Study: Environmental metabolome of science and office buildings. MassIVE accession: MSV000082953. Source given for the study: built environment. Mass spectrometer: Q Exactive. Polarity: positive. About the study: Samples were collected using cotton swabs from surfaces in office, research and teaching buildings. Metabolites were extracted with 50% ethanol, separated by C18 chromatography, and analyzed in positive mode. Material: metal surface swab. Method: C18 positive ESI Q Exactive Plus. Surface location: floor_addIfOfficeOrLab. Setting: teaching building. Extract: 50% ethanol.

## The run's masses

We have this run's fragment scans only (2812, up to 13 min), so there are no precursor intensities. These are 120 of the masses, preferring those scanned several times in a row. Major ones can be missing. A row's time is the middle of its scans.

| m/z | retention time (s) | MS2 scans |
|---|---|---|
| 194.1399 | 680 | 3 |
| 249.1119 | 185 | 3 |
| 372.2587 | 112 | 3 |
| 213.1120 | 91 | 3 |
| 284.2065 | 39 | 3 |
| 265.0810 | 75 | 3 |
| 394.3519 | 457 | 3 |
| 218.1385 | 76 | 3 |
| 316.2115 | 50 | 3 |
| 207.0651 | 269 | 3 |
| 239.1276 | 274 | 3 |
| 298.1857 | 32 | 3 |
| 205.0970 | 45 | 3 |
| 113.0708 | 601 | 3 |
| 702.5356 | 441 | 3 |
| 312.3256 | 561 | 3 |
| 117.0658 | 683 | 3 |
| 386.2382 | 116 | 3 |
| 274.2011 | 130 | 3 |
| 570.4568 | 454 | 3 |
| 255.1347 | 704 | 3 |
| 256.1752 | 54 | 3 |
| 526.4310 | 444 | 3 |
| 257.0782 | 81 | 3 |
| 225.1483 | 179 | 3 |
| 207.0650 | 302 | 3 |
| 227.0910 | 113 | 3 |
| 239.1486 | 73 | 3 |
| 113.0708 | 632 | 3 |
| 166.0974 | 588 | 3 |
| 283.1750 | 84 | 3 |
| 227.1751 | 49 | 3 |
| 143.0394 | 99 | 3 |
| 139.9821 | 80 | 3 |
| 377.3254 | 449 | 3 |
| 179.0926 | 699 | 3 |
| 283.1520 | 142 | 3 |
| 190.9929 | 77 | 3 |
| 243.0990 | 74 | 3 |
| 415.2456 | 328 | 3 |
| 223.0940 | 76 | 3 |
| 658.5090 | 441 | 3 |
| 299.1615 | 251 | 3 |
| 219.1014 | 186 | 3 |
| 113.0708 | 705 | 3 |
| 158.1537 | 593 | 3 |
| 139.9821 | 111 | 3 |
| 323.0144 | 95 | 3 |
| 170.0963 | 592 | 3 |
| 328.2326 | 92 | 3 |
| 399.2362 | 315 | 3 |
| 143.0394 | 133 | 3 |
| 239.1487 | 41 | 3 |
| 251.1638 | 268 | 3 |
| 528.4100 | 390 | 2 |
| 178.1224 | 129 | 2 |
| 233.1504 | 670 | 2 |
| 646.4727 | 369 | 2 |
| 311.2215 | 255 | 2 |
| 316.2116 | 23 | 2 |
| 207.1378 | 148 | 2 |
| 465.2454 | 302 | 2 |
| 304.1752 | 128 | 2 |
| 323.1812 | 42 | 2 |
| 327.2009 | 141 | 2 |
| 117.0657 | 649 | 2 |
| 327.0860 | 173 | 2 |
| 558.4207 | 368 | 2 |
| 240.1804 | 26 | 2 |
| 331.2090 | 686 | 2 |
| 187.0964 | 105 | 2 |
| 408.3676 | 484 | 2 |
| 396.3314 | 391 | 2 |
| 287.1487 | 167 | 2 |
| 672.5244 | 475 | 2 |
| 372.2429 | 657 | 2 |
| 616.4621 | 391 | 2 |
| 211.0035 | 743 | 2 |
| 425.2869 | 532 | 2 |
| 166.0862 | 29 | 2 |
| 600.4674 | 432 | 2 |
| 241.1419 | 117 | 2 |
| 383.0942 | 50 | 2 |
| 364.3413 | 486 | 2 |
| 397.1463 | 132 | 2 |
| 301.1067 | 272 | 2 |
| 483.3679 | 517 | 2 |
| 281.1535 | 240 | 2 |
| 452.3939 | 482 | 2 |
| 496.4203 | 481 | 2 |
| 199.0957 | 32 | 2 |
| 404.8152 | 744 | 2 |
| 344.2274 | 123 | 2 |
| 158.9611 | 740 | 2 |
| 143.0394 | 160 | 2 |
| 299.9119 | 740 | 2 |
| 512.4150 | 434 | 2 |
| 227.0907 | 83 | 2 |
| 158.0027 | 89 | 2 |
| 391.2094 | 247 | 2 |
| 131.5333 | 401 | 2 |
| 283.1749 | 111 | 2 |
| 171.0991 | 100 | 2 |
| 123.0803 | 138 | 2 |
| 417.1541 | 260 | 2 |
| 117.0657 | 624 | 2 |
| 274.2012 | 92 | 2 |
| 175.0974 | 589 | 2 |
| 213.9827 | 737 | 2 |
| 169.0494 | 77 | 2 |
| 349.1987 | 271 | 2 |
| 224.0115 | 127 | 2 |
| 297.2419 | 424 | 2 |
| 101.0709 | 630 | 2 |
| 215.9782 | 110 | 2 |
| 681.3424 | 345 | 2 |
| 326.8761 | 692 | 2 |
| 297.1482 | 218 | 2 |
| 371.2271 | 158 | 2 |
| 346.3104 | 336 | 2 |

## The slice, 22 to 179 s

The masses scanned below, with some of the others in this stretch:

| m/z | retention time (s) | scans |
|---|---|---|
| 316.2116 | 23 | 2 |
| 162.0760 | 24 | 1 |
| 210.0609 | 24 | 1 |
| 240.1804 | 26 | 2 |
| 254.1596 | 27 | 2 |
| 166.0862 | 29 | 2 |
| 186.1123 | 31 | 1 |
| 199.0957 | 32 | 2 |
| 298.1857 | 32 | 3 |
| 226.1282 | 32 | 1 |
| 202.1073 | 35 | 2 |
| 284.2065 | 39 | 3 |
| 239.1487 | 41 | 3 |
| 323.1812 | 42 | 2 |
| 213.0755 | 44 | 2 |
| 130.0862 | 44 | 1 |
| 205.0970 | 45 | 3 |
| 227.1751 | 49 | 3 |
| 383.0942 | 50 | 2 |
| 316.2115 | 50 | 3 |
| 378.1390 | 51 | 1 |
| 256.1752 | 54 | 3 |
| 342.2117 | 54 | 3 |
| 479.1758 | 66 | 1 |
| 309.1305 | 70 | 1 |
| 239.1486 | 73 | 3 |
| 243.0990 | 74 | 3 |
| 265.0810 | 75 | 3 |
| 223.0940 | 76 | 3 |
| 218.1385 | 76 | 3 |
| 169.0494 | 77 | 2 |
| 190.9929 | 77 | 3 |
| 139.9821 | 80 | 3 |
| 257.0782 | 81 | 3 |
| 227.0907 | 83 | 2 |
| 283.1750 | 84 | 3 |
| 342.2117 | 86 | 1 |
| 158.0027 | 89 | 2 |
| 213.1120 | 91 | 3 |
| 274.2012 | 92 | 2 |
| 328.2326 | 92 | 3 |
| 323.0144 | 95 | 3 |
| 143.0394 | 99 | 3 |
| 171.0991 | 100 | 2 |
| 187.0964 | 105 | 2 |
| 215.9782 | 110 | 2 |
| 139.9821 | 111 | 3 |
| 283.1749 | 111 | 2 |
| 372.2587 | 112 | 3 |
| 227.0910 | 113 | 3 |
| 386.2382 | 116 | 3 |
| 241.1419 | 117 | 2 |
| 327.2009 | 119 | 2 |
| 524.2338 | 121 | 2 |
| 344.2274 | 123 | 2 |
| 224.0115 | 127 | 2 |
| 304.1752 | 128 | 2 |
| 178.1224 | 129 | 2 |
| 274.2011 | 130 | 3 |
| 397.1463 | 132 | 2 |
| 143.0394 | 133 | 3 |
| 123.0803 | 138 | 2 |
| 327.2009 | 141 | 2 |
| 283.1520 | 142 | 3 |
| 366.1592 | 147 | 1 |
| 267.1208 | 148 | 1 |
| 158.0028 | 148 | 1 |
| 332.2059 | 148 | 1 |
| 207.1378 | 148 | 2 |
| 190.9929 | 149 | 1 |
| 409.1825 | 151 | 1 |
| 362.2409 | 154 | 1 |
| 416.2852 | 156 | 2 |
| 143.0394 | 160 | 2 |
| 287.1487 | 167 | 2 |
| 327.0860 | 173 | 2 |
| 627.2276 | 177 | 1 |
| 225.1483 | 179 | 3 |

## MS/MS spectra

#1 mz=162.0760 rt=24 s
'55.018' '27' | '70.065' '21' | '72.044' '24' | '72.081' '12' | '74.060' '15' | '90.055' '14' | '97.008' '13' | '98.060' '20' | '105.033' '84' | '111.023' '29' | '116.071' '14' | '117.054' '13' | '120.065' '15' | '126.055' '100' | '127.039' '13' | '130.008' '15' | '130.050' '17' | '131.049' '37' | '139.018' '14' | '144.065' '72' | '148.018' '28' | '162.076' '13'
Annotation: C6H12NO4+; most likely C6H11NO4 as [M+H]+. No structure assigned.
Fragment ions: 55.018 C3H3O+ | 70.065 C4H8N+ | 72.044 C3H6NO+ | 72.081 C4H10N+ | 74.060 C3H8NO+ | 90.055 C3H8NO2+ | 98.060 C5H8NO+ | 116.071 C5H10NO2+ | 117.054 C5H9O3+ | 120.065 C4H10NO3+ | 126.055 C6H8NO2+ | 127.039 C6H7O3+ | 130.050 C5H8NO3+ | 144.065 C6H10NO3+ | 162.076 C6H12NO4+ (precursor)

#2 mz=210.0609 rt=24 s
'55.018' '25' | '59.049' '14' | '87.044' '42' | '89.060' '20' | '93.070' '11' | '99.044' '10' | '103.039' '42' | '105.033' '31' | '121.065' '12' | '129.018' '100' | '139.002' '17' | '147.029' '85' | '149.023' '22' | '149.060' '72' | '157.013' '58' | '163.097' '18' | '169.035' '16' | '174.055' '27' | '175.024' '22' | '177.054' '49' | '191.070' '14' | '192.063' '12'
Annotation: C6H12NO7+; most likely C6H8O7 as [M+NH4]+. No structure assigned.
Fragment ions: 55.018 C3H3O+ | 59.049 C3H7O+ | 87.044 C4H7O2+ | 89.060 C4H9O2+ | 99.044 C5H7O2+ | 103.039 C4H7O3+ | 129.018 C5H5O4+ | 147.029 C5H7O5+ | 157.013 C6H5O5+ | 175.024 C6H7O6+
Chance of each structure for C6H8O7 [M+NH4]+: Citric acid, O=C(O)CC(O)(CC(=O)O)C(=O)O, p=0.28 | 1-hydroxypropane-1,1,3-tricarboxylic acid, O=C(O)CCC(O)(C(=O)O)C(=O)O, p=0.06 | 2-(dioxiran-3-ylmethyl)-2-hydroxybutanedioic acid, O=C(O)CC(O)(CC1OO1)C(=O)O, p=0.03 | something else, p=0.63

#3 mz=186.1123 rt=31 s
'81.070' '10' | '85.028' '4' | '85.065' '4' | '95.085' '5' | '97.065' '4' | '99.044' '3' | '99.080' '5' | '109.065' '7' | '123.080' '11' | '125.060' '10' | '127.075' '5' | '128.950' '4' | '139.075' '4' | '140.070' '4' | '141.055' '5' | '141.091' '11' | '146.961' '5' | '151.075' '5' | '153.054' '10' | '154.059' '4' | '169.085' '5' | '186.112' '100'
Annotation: The ion is C9H16NO3+.
Fragment ions: 81.070 C6H9+ | 85.028 C4H5O2+ | 85.065 C5H9O+ | 95.085 C7H11+ | 97.065 C6H9O+ | 99.044 C5H7O2+ | 99.080 C6H11O+ | 109.065 C7H9O+ | 123.080 C8H11O+ | 125.060 C7H9O2+ | 127.075 C7H11O2+ | 139.075 C8H11O2+ | 141.055 C7H9O3+ | 141.091 C8H13O2+ | 151.075 C9H11O2+ | 169.085 C9H13O3+ | 186.112 C9H16NO3+ (precursor)

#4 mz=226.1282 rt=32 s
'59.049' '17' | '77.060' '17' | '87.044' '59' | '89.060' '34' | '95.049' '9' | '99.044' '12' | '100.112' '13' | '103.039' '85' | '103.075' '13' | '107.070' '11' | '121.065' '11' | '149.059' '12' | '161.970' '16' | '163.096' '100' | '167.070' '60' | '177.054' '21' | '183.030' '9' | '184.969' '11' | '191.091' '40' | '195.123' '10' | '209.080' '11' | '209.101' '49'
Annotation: C8H20NO6+; most likely C8H16O6 as [M+NH4]+. No structure assigned.
Fragment ions: 59.049 C3H7O+ | 77.060 C3H9O2+ | 87.044 C4H7O2+ | 89.060 C4H9O2+ | 95.049 C6H7O+ | 99.044 C5H7O2+ | 103.039 C4H7O3+ | 103.075 C5H11O2+ | 107.070 C4H11O3+ | 163.096 C7H15O4+ | 191.091 C8H15O5+ | 209.101 C8H17O6+

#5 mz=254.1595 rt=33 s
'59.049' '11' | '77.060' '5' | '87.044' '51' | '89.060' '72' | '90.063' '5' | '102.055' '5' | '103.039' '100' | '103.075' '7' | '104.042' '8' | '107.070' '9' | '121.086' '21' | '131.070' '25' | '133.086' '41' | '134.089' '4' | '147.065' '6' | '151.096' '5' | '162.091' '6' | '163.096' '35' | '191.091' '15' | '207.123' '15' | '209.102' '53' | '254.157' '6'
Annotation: C10H24NO6+; most likely C10H20O6 as [M+NH4]+. No structure assigned.
Fragment ions: 59.049 C3H7O+ | 77.060 C3H9O2+ | 87.044 C4H7O2+ | 89.060 C4H9O2+ | 103.039 C4H7O3+ | 103.075 C5H11O2+ | 107.070 C4H11O3+ | 121.086 C5H13O3+ | 131.070 C6H11O3+ | 133.086 C6H13O3+ | 151.096 C6H15O4+ | 163.096 C7H15O4+ | 191.091 C8H15O5+ | 207.123 C9H19O5+ | 209.102 C8H17O6+ | 254.157 C10H24NO6+ (precursor)

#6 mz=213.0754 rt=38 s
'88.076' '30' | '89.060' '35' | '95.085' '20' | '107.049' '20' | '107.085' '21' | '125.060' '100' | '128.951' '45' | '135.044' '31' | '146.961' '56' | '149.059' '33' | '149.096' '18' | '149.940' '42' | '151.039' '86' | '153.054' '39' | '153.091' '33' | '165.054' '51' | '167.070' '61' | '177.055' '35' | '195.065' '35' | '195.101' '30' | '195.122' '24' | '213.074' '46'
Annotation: C10H13O5+; most likely C10H12O5 as [M+H]+. No structure assigned.
Fragment ions: 89.060 C4H9O2+ | 95.085 C7H11+ | 107.049 C7H7O+ | 107.085 C8H11+ | 125.060 C7H9O2+ | 135.044 C8H7O2+ | 149.059 C9H9O2+ | 151.039 C8H7O3+ | 153.054 C8H9O3+ | 165.054 C9H9O3+ | 167.070 C9H11O3+ | 177.055 C10H9O3+ | 195.065 C10H11O4+ | 213.074 C10H13O5+ (precursor)

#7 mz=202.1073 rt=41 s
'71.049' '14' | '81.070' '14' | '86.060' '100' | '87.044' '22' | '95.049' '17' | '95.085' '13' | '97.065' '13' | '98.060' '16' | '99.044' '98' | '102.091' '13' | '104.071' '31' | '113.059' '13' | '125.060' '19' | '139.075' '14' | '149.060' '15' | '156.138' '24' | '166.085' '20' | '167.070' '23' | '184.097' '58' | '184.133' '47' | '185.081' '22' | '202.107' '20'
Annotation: The ion is C9H16NO4+.
Fragment ions: 71.049 C4H7O+ | 81.070 C6H9+ | 86.060 C4H8NO+ | 87.044 C4H7O2+ | 95.049 C6H7O+ | 95.085 C7H11+ | 97.065 C6H9O+ | 98.060 C5H8NO+ | 99.044 C5H7O2+ | 102.091 C5H12NO+ | 104.071 C4H10NO2+ | 113.059 C6H9O2+ | 125.060 C7H9O2+ | 139.075 C8H11O2+ | 149.060 C9H9O2+ | 166.085 C9H12NO2+ | 167.070 C9H11O3+ | 184.097 C9H14NO3+ | 185.081 C9H13O4+ | 202.107 C9H16NO4+ (precursor)

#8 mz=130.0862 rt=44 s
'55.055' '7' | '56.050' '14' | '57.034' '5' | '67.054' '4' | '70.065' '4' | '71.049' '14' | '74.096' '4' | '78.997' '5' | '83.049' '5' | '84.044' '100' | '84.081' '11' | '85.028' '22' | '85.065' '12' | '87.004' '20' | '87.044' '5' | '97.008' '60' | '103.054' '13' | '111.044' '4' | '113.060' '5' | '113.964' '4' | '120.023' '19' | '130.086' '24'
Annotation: The ion is C6H12NO2+.
Fragment ions: 55.055 C4H7+ | 56.050 C3H6N+ | 57.034 C3H5O+ | 67.054 C5H7+ | 71.049 C4H7O+ | 74.096 C4H12N+ | 83.049 C5H7O+ | 84.044 C4H6NO+ | 84.081 C5H10N+ | 85.028 C4H5O2+ | 85.065 C5H9O+ | 87.044 C4H7O2+ | 113.060 C6H9O2+ | 130.086 C6H12NO2+ (precursor)

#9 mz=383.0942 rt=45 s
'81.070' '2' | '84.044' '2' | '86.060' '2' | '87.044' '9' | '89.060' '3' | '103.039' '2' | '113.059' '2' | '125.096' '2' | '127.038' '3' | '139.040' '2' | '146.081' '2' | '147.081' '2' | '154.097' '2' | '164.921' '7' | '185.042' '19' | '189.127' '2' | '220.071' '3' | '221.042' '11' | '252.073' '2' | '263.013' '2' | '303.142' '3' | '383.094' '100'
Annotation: C15H20NaO10+; most likely C15H20O10 as [M+Na]+. No structure assigned.
Fragment ions: 81.070 C6H9+ | 87.044 C4H7O2+ | 89.060 C4H9O2+ | 103.039 C4H7O3+ | 113.059 C6H9O2+ | 125.096 C8H13O+ | 127.038 C6H7O3+ | 139.040 C7H7O3+ | 147.081 C10H11O+ | 185.042 C6H10NaO5+ | 220.071 C10H13NaO4+• | 221.042 C9H10NaO5+ | 383.094 C15H20NaO10+ (precursor)

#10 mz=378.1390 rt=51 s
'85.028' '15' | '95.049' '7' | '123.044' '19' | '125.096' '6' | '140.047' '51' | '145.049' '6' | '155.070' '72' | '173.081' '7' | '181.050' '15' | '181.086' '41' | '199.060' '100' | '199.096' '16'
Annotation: Elutes with scan 9, and together they fit one molecule, C15H20O10, as [M+Na]+ there and [M+NH4]+ here. [M+NH4]+ of C15H20O10: Glucosyringic acid, COc1cc(C(=O)O)cc(OC)c1OC1OC(CO)C(O)C(O)C1O, or an isomer much like it. Likely class: Tannins.
Fragment ions: 85.028 C4H5O2+ | 95.049 C6H7O+ | 123.044 C7H7O2+ | 125.096 C8H13O+ | 140.047 C7H8O3+• | 145.049 C6H9O4+ | 155.070 C8H11O3+ | 173.081 C8H13O4+ | 181.050 C9H9O4+ | 181.086 C10H13O3+ | 199.060 C9H11O5+ | 199.096 C10H15O4+
Chance of each structure for C15H20O10 [M+NH4]+: Glucosyringic acid, COc1cc(C(=O)O)cc(OC)c1OC1OC(CO)C(O)C(O)C1O, p=0.35 | Benzoic acid + 1O, 2MeO, O-Hex, COc1cc(C(=O)OC2OC(CO)C(O)C(O)C2O)cc(OC)c1O, p=0.18 | something else, p=0.47

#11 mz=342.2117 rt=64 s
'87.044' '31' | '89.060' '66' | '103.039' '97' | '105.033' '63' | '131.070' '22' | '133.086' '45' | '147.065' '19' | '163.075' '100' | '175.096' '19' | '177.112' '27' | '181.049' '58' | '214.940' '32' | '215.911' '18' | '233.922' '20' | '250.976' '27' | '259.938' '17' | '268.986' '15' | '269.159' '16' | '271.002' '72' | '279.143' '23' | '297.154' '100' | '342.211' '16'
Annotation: C14H32NO8+; most likely C14H28O8 as [M+NH4]+. No structure assigned.
Fragment ions: 87.044 C4H7O2+ | 89.060 C4H9O2+ | 103.039 C4H7O3+ | 105.033 C7H5O+ | 131.070 C6H11O3+ | 133.086 C6H13O3+ | 147.065 C6H11O4+ | 163.075 C10H11O2+ | 175.096 C8H15O4+ | 177.112 C8H17O4+ | 181.049 C9H9O4+ | 269.159 C11H25O7+ | 279.143 C12H23O7+ | 297.154 C12H25O8+ | 342.211 C14H32NO8+ (precursor)

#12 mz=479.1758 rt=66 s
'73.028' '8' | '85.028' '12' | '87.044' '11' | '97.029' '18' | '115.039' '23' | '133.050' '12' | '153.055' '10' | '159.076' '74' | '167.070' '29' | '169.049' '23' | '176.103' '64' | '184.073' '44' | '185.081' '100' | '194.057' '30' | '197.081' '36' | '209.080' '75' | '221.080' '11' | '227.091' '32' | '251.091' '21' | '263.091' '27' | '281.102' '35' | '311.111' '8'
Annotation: Fragments with one fitting formula: 169.049 C8H9O4+, 159.076 C6H11N2O3+, 153.055 C8H9O3+, 133.050 C5H9O4+, 115.039 C5H7O3+, 97.029 C5H5O2+, 87.044 C4H7O2+, 85.028 C4H5O2+, 73.028 C3H5O2+. No formula scored well. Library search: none.

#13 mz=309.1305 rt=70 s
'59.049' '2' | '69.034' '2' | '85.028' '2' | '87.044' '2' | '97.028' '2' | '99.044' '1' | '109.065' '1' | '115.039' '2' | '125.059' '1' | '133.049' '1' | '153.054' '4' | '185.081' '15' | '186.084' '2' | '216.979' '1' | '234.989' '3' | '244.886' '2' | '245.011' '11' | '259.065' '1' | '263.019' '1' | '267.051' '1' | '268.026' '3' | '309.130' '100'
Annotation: The ion is C14H22NaO6+. This ion alone may not settle the call.
Fragment ions: 59.049 C3H7O+ | 69.034 C4H5O+ | 85.028 C4H5O2+ | 87.044 C4H7O2+ | 97.028 C5H5O2+ | 99.044 C5H7O2+ | 109.065 C7H9O+ | 115.039 C5H7O3+ | 125.059 C7H9O2+ | 133.049 C5H9O4+ | 153.054 C8H9O3+ | 185.081 C9H13O4+ | 309.130 C14H22NaO6+ (precursor)

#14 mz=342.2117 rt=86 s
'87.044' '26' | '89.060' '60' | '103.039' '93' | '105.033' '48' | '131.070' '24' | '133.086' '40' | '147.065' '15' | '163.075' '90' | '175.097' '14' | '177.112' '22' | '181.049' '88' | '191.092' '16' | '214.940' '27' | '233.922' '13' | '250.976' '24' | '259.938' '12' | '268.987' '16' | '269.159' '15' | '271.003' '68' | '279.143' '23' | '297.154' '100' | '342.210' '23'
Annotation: C14H32NO8+; most likely C14H28O8 as [M+NH4]+. No structure assigned.
Fragment ions: 87.044 C4H7O2+ | 89.060 C4H9O2+ | 103.039 C4H7O3+ | 105.033 C7H5O+ | 131.070 C6H11O3+ | 133.086 C6H13O3+ | 147.065 C6H11O4+ | 163.075 C10H11O2+ | 175.097 C8H15O4+ | 177.112 C8H17O4+ | 181.049 C9H9O4+ | 269.159 C11H25O7+ | 279.143 C12H23O7+ | 297.154 C12H25O8+ | 342.210 C14H32NO8+ (precursor)

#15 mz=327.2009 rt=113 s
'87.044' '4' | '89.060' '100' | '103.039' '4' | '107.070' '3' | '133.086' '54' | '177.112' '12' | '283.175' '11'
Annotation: The ion is C14H31O8+. Likely class: Organooxygen compounds.
Fragment ions: 87.044 C4H7O2+ | 89.060 C4H9O2+ | 133.086 C6H13O3+ | 177.112 C8H17O4+ | 283.175 C12H27O7+

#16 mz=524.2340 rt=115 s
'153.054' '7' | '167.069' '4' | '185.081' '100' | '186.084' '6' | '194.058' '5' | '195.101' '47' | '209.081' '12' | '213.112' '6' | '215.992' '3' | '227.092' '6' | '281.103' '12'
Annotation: C22H38NO13+; most likely C22H34O13 as [M+NH4]+. No structure assigned.
Fragment ions: 153.054 C8H9O3+ | 185.081 C9H13O4+ | 195.101 C11H15O3+ | 209.081 C11H13O4+ | 213.112 C11H17O4+ | 227.092 C11H15O5+

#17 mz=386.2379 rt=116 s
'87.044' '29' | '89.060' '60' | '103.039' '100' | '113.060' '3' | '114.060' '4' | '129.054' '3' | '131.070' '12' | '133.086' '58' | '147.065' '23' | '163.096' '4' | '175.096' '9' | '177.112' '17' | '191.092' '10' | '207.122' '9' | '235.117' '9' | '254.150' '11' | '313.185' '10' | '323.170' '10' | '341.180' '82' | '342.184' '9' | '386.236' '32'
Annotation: C16H36NO9+; most likely C16H32O9 as [M+NH4]+. No structure assigned.
Fragment ions: 87.044 C4H7O2+ | 89.060 C4H9O2+ | 103.039 C4H7O3+ | 131.070 C6H11O3+ | 133.086 C6H13O3+ | 147.065 C6H11O4+ | 175.096 C8H15O4+ | 177.112 C8H17O4+ | 191.092 C8H15O5+ | 207.122 C9H19O5+ | 254.150 C14H22O4+• | 313.185 C13H29O8+ | 323.170 C14H27O8+ | 341.180 C14H29O9+ | 386.236 C16H36NO9+ (precursor)
Chance of each structure for C16H32O9 [M+NH4]+: CCOC(=O)COCCOCCOCCOCCOCCOCCO, p=0.14 | something else, p=0.86

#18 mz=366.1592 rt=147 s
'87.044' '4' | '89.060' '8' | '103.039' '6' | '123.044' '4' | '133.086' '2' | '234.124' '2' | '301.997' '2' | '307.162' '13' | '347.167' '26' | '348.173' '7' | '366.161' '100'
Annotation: Fragments with one fitting formula: 133.086 C6H13O3+, 123.044 C7H7O2+, 103.039 C4H7O3+, 89.060 C4H9O2+, 87.044 C4H7O2+. Possible markers: 89.060 (polyethylene glycol unit). No formula scored well. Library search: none.

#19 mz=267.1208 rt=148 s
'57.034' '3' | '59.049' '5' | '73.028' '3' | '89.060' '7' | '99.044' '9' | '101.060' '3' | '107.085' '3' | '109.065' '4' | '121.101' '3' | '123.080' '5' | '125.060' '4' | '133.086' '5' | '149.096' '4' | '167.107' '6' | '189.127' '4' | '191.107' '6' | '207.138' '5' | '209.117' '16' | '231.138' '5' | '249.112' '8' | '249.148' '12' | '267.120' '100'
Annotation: C12H20NaO5+; most likely C12H20O5 as [M+Na]+. No structure assigned.
Fragment ions: 57.034 C3H5O+ | 59.049 C3H7O+ | 73.028 C3H5O2+ | 89.060 C4H9O2+ | 99.044 C5H7O2+ | 101.060 C5H9O2+ | 107.085 C8H11+ | 109.065 C7H9O+ | 121.101 C9H13+ | 123.080 C8H11O+ | 125.060 C7H9O2+ | 133.086 C6H13O3+ | 149.096 C10H13O+ | 167.107 C10H15O2+ | 191.107 C12H15O2+ | 209.117 C12H17O3+ | 267.120 C12H20NaO5+ (precursor)

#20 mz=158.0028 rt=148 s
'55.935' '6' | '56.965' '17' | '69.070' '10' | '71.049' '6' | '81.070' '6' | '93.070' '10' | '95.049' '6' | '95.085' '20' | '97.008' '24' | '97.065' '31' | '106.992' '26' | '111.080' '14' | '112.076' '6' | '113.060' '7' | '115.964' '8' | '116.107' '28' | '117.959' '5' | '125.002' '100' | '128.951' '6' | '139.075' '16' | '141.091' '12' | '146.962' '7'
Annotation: No formula scored well. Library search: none.

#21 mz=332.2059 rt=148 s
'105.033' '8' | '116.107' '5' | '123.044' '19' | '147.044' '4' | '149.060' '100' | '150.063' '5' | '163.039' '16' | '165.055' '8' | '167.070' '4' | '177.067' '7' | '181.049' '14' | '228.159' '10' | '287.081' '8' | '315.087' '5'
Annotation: Ion formula probably C16H30NO6+. A better scan would help confirm this.
Fragment ions: 105.033 C7H5O+ | 123.044 C7H7O2+ | 147.044 C9H7O2+ | 149.060 C9H9O2+ | 163.039 C9H7O3+ | 165.055 C9H9O3+ | 181.049 C9H9O4+ | 228.159 C12H22NO3+

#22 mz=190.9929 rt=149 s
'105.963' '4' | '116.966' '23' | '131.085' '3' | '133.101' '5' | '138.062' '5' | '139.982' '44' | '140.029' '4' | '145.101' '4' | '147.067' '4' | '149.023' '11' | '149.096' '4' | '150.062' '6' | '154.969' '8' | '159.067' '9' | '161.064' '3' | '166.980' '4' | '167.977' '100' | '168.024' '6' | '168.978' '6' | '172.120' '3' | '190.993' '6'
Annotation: Reads as inorganic or metal-containing ion.

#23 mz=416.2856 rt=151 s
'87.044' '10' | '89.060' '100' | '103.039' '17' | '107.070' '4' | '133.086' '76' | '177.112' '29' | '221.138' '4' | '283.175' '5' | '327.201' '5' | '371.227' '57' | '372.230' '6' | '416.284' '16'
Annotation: C18H42NO9+; most likely C18H38O9 as [M+NH4]+. No structure assigned. Likely class: Organooxygen compounds.
Fragment ions: 87.044 C4H7O2+ | 89.060 C4H9O2+ | 103.039 C4H7O3+ | 133.086 C6H13O3+ | 177.112 C8H17O4+ | 283.175 C12H27O7+ | 327.201 C14H31O8+ | 371.227 C16H35O9+ | 416.284 C18H42NO9+ (precursor)
Chance of each structure for C18H38O9 [M+NH4]+: 3,6,9,12,15,18,21,24-octaoxahexacosan-1-ol, CCOCCOCCOCCOCCOCCOCCOCCOCCO, p=0.41 | something else, p=0.59

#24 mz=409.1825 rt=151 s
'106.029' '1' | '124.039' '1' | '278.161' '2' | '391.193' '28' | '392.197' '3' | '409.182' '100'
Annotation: Ion formula probably C16H34KO9+. This ion alone may not settle the call.

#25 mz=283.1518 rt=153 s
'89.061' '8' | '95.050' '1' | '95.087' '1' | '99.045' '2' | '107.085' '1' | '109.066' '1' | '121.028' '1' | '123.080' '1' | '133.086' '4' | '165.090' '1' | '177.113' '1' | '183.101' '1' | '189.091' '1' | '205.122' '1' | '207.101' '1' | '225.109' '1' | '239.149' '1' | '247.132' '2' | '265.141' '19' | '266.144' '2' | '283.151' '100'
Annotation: C13H24NaO5+; most likely C13H24O5 as [M+Na]+. No structure assigned.
Fragment ions: 123.080 C8H11O+ | 133.086 C6H13O3+ | 177.113 C8H17O4+ | 205.122 C13H17O2+ | 225.109 C10H18NaO4+ | 265.141 C13H22NaO4+ | 283.151 C13H24NaO5+ (precursor)

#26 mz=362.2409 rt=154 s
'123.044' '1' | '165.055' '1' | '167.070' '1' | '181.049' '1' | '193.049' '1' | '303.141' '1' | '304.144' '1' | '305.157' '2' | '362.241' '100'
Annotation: The ion is C18H33N3NaO3+. This ion alone may not settle the call.

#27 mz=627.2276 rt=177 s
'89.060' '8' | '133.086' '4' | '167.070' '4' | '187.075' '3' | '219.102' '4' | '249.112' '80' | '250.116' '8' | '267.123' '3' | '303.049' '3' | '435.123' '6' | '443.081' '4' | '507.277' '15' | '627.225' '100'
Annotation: Fragments with one fitting formula: 133.086 C6H13O3+, 89.060 C4H9O2+. No formula scored well. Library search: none.

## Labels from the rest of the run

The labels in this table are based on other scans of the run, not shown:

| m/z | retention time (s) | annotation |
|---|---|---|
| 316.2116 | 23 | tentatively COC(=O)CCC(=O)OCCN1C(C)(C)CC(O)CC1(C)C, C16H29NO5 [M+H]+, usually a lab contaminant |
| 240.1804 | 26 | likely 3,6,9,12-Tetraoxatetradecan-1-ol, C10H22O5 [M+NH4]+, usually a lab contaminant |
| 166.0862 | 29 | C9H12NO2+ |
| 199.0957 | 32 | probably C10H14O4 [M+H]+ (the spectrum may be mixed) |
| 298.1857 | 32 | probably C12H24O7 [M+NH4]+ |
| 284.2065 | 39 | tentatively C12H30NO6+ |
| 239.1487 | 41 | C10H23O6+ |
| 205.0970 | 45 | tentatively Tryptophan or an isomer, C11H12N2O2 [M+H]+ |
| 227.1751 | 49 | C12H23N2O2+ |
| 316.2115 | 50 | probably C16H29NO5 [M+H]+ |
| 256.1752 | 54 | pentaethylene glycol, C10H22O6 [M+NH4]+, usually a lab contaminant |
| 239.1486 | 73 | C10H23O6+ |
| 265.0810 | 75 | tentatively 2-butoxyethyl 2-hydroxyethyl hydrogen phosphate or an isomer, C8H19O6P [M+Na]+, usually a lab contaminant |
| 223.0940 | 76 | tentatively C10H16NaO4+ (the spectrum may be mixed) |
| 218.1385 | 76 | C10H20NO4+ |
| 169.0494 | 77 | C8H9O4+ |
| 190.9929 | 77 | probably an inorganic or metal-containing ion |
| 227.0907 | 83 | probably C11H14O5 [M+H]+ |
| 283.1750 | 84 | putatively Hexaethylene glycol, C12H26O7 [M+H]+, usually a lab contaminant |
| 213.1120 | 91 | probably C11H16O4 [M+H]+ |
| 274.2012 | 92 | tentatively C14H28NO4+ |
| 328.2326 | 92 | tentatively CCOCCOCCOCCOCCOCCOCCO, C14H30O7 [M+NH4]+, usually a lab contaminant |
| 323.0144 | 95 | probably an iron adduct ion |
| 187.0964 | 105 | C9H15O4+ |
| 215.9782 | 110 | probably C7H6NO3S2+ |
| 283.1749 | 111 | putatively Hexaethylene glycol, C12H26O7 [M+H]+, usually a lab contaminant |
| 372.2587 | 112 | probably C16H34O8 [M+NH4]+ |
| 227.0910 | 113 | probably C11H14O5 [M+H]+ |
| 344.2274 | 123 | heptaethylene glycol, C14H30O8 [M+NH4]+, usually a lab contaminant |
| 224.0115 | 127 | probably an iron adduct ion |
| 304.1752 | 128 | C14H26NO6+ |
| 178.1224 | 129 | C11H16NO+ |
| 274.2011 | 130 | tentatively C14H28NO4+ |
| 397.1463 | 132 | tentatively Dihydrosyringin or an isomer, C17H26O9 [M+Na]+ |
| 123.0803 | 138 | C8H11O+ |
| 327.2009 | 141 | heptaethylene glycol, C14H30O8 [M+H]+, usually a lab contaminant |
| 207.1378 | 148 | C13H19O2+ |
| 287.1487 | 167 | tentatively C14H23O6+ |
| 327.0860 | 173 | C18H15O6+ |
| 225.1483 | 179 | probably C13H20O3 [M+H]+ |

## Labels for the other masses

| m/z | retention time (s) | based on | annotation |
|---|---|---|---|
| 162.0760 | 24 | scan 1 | probably C6H11NO4 [M+H]+ |
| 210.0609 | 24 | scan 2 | probably C6H8O7 [M+NH4]+ |
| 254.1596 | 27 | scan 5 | probably C10H20O6 [M+NH4]+ |
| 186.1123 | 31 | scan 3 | C9H16NO3+ |
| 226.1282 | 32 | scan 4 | probably C8H16O6 [M+NH4]+ |
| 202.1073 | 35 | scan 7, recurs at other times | C9H16NO4+ (perhaps background, or a peak's tail) |
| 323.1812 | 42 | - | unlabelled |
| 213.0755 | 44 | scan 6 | probably C10H12O5 [M+H]+ |
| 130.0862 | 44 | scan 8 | C6H12NO2+ |
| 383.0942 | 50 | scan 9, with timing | probably [M+Na]+ of the molecule that gives 378.1390 (Glucosyringic acid or an isomer) |
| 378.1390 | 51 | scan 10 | Glucosyringic acid or an isomer, C15H20O10 [M+NH4]+ |
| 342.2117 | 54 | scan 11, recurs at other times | probably C14H28O8 [M+NH4]+ (perhaps background, or a peak's tail) |
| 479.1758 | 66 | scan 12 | unlabelled |
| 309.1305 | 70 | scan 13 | probably C14H22NaO6+ |
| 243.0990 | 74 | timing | probably [M+H]+ of the molecule that gives 265.0810 (C8H19O6P), usually a lab contaminant |
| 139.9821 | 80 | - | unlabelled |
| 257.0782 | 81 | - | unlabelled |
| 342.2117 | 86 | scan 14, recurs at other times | probably C14H28O8 [M+NH4]+ (perhaps background, or a peak's tail) |
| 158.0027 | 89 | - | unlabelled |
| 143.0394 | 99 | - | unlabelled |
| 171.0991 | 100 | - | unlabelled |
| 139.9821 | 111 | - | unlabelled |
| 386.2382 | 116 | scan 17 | probably C16H32O9 [M+NH4]+ |
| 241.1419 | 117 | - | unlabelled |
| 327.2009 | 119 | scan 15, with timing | probably [M+H]+ of the molecule that gives 344.2274 (heptaethylene glycol), usually a lab contaminant |
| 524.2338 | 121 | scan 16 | probably C22H34O13 [M+NH4]+ |
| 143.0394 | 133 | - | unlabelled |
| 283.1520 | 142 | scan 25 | probably C13H24O5 [M+Na]+ |
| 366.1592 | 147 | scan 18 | unlabelled |
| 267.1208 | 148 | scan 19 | probably C12H20O5 [M+Na]+ |
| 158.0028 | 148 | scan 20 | unlabelled |
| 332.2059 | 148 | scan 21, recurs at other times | tentatively C16H30NO6+ (perhaps background, or a peak's tail) |
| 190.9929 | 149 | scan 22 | probably an inorganic or metal-containing ion |
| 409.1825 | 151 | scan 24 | tentatively C16H34KO9+ |
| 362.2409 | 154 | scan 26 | probably C18H33N3NaO3+ |
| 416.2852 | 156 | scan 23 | probably C18H38O9 [M+NH4]+, in a PEG-type series, so probably a contaminant |
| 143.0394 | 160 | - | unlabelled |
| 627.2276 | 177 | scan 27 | unlabelled |

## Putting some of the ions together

- At 51 s, 2 masses probably come from one molecule, Glucosyringic acid or an isomer (C15H20O10): 378.1390 [M+NH4]+ and 383.0942 [M+Na]+.
- At 75 s, 2 masses probably come from one molecule, tentatively 2-butoxyethyl 2-hydroxyethyl hydrogen phosphate or an isomer (C8H19O6P), usually a lab contaminant: 265.0810 [M+Na]+ and 243.0990 [M+H]+.
- At 123 s, 2 masses probably come from one molecule, heptaethylene glycol (C14H30O8), usually a lab contaminant: 344.2274 [M+NH4]+ and 327.2009 [M+H]+.